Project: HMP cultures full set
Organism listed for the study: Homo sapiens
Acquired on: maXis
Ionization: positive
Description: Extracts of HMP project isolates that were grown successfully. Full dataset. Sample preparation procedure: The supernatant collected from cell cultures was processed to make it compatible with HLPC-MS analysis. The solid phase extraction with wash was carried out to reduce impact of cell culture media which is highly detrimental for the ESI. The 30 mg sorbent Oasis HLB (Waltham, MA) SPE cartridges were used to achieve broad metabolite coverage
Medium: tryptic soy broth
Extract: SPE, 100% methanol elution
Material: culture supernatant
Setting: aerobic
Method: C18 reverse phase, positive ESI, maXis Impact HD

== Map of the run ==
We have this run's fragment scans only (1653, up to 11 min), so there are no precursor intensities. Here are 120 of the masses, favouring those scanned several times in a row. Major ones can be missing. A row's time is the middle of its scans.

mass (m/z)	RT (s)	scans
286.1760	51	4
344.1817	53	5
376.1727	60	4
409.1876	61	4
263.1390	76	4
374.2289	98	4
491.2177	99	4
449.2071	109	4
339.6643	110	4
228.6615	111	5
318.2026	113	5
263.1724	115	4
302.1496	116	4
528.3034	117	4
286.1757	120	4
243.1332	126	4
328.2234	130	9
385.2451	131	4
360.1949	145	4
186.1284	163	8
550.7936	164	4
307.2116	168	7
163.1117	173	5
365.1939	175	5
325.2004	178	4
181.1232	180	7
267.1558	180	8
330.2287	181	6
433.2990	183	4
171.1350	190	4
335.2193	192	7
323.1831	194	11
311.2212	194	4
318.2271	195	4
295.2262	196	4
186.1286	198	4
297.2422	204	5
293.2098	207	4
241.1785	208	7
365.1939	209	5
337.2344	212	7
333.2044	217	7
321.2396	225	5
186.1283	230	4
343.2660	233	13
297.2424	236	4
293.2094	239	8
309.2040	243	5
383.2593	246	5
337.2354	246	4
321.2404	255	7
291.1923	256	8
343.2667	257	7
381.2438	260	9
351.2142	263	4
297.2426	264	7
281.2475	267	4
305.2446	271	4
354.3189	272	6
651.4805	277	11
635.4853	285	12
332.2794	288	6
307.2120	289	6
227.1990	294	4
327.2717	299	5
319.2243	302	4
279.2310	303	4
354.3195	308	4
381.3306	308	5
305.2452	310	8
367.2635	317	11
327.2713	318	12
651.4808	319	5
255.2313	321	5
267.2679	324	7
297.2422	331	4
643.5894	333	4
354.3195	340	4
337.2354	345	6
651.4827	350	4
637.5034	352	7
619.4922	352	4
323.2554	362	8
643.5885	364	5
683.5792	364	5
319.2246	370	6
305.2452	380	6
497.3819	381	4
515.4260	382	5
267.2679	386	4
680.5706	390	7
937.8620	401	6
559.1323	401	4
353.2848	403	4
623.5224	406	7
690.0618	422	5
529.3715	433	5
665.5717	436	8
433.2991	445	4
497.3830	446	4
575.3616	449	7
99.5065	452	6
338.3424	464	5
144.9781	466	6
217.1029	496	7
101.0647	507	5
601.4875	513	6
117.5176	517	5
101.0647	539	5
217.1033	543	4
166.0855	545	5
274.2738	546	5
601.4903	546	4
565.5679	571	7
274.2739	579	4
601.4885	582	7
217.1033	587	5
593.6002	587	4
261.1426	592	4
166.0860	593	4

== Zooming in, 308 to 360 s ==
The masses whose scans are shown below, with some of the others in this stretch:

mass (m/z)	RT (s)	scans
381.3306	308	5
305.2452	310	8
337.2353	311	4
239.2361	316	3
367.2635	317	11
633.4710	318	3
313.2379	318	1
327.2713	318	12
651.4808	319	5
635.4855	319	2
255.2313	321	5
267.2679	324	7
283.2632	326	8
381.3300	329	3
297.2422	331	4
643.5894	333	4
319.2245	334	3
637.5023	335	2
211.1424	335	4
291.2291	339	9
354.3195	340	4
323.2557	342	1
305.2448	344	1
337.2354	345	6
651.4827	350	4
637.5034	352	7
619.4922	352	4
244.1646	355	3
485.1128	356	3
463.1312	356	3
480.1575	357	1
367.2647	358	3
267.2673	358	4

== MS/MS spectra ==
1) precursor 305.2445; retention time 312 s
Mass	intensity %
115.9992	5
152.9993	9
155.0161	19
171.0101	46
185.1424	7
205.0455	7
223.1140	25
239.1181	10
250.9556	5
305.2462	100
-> Best ion formula, uncertain: C18H34NaO2+. Another ion of the same compound would help confirm this.

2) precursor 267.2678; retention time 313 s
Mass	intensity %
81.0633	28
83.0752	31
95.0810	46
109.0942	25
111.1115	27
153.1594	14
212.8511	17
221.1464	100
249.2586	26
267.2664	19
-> Best ion formula, uncertain: C18H35O+. Some main peaks are unassigned, so the spectrum may be mixed.

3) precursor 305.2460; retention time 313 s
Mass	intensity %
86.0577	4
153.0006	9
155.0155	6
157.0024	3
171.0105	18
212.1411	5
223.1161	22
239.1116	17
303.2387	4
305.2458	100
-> Best ion formula, uncertain: C18H34NaO2+. Another ion of the same compound would help confirm this.

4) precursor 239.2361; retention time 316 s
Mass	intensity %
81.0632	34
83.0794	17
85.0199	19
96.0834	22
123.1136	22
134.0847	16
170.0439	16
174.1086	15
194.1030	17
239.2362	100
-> Best ion formula, uncertain: C16H31O+. Some main peaks are unassigned, so the spectrum may be mixed.

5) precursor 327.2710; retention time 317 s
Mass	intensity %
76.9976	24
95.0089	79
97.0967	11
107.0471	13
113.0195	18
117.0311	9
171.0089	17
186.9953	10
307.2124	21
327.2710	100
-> Unassigned.

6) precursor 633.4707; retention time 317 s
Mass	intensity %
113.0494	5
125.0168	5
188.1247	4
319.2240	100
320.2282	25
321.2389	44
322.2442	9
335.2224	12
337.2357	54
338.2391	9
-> Best ion formula, uncertain: C36H66NaO7+. The call may need more than this one scan.
Peak formulas, by exact mass:
- 335.2224 C20H31O4+
- 321.2389 C18H34NaO3+

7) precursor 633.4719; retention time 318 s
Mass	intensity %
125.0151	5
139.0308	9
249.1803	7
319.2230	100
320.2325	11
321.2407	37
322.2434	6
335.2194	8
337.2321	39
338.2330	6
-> Best ion formula, uncertain: C36H66NaO7+. The call may need more than this one scan.
Peak formulas, by exact mass:
- 337.2321 C18H34NaO4+
- 319.2230 C18H32NaO3+
- 249.1803 C14H26NaO2+

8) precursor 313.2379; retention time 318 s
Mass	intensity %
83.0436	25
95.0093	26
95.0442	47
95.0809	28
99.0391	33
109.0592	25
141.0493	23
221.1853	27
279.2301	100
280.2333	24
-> Best ion formula, uncertain: C18H33O4+. Some main peaks are unassigned, so the spectrum may be mixed.

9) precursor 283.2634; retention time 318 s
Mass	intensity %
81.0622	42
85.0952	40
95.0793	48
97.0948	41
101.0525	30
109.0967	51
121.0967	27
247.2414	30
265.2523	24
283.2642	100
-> Best ion formula, uncertain: C18H35O2+. Some main peaks are unassigned, so the spectrum may be mixed.

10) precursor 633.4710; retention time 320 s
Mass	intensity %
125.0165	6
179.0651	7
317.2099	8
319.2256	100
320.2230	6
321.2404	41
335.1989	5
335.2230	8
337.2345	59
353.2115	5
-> Best ion formula, uncertain: C38H65O7+.
Peak formulas, by exact mass:
- 337.2345 C20H33O4+
- 335.2230 C20H31O4+
- 335.1989 C23H27O2+
- 321.2404 C20H33O3+
- 319.2256 C20H31O3+
- 317.2099 C20H29O3+

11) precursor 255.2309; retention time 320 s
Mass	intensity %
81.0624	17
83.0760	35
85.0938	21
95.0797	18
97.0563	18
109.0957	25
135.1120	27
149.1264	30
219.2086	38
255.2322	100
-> Best ion formula, uncertain: C16H31O2+. Some main peaks are unassigned, so the spectrum may be mixed.

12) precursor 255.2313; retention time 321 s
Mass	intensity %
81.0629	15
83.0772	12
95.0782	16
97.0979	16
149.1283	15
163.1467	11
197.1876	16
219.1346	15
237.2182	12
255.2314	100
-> Best ion formula, uncertain: C16H31O2+. Some main peaks are unassigned, so the spectrum may be mixed.

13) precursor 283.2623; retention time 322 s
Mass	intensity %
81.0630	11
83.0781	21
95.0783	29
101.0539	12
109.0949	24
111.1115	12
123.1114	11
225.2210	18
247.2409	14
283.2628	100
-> Best ion formula, uncertain: C18H35O2+.

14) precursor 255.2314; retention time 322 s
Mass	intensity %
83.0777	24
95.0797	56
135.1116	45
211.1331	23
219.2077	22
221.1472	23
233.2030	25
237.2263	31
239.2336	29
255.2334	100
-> Unknown.

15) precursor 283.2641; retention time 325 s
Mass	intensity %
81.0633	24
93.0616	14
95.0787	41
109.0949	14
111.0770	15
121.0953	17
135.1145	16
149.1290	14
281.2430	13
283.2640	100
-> Best ion formula, uncertain: C18H35O2+. A better scan would help confirm this. Some main peaks are unassigned, so the spectrum may be mixed.

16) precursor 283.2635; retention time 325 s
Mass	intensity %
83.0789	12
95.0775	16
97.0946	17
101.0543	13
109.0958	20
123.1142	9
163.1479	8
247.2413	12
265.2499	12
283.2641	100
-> Precursor loses 2 H2O to 247.2413.

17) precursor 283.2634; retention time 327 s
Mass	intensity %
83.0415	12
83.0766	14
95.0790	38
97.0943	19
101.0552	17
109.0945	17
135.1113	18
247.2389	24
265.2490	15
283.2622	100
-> Best ion formula, uncertain: C18H35O2+. Some main peaks are unassigned, so the spectrum may be mixed.

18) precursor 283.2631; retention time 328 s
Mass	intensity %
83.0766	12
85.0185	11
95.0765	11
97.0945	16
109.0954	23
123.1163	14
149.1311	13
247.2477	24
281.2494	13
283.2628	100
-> Best ion formula, uncertain: C18H35O2+.

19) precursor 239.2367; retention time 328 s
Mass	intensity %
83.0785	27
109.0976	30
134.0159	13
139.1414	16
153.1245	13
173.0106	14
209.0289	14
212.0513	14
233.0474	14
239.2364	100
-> Best ion formula, uncertain: C16H31O+. Some main peaks are unassigned, so the spectrum may be mixed.

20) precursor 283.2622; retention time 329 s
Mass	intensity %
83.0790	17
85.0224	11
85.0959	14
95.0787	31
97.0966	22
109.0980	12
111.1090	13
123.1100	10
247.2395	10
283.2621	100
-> Composition C18H35O2+; not identified further. Some main peaks are unassigned, so the spectrum may be mixed.

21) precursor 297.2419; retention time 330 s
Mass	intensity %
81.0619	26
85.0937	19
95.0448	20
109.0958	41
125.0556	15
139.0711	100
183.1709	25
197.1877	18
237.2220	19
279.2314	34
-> Best ion formula, uncertain: C18H33O3+. A better scan would help confirm this. Some main peaks are unassigned, so the spectrum may be mixed.

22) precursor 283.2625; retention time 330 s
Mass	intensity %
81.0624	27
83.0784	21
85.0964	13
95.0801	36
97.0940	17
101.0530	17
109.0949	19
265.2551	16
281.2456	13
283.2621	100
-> Not annotated.

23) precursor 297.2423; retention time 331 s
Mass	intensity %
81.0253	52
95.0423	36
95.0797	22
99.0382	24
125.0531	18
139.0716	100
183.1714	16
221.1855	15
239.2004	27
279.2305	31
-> Composition C18H33O3+; not identified further. A better scan would help confirm this. Some main peaks are unassigned, so the spectrum may be mixed.

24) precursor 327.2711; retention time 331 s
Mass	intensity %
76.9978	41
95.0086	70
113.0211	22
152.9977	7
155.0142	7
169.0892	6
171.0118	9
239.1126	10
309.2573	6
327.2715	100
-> Unknown.

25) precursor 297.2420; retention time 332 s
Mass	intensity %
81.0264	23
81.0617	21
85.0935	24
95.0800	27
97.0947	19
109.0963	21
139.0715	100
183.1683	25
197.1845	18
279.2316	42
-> Best ion formula, uncertain: C18H33O3+. A better scan would help confirm this. Some main peaks are unassigned, so the spectrum may be mixed.

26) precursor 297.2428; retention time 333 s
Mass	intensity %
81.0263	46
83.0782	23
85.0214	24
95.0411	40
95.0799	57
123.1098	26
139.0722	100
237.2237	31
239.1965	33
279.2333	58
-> Composition C18H33O3+; not identified further. A better scan would help confirm this. Some main peaks are unassigned, so the spectrum may be mixed.

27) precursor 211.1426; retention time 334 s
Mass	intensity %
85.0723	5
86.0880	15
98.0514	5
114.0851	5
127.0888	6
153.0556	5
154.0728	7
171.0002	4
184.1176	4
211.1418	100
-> Composition C11H19N2O2+; not identified further. A better scan would help confirm this.

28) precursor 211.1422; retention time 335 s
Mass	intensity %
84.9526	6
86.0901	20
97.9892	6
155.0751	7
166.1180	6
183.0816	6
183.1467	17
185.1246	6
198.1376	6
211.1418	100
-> Composition C11H19N2O2+; not identified further. A better scan would help confirm this.

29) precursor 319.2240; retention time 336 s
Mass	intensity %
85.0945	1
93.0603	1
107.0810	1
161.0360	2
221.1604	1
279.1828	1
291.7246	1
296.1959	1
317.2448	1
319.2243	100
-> Best ion formula, uncertain: C18H32NaO3+. Another ion of the same compound would help confirm this.

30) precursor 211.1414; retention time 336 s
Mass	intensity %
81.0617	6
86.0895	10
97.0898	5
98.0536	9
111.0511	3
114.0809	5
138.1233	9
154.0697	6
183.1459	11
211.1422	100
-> Precursor loses CO to 183.1459.

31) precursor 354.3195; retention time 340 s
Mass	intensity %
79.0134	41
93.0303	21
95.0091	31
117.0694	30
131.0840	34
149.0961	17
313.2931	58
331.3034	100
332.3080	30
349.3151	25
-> By mass alone: 117.0694 C9H9+.

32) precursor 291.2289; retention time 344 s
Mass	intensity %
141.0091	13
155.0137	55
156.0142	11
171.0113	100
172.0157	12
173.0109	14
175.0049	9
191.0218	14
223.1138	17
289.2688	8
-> Best ion formula, uncertain: C17H32NaO2+. Another ion of the same compound would help confirm this. Some main peaks are unassigned, so the spectrum may be mixed.

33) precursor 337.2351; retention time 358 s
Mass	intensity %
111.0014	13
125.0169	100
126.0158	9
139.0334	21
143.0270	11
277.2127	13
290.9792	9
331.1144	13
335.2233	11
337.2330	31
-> Precursor loses C2H4O2 to 277.2127.

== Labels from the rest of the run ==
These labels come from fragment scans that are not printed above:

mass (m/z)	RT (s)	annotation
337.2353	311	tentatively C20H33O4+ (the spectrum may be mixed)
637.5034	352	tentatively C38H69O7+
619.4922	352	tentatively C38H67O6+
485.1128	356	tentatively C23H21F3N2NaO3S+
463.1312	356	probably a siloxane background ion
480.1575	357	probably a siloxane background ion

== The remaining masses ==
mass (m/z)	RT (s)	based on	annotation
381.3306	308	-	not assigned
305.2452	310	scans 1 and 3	tentatively C18H34NaO2+
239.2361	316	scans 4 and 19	tentatively C16H31O+ (the spectrum may be mixed)
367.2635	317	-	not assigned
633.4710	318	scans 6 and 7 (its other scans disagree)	tentatively C36H66NaO7+
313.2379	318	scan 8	tentatively C18H33O4+ (the spectrum may be mixed)
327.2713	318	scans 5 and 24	not assigned
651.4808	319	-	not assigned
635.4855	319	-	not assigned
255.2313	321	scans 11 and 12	tentatively C16H31O2+ (the spectrum may be mixed)
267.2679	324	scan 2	tentatively C18H35O+ (the spectrum may be mixed)
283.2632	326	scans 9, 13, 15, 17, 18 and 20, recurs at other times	tentatively C18H35O2+ (the spectrum may be mixed) (perhaps background, or a peak's tail)
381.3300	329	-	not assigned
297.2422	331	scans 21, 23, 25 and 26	tentatively C18H33O3+ (the spectrum may be mixed)
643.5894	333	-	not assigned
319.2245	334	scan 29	tentatively C18H32NaO3+
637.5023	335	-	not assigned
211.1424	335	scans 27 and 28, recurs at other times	probably C11H19N2O2+ (perhaps background, or a peak's tail)
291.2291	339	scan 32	tentatively C17H32NaO2+ (the spectrum may be mixed)
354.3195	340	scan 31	not assigned
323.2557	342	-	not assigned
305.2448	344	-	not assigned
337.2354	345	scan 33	not assigned
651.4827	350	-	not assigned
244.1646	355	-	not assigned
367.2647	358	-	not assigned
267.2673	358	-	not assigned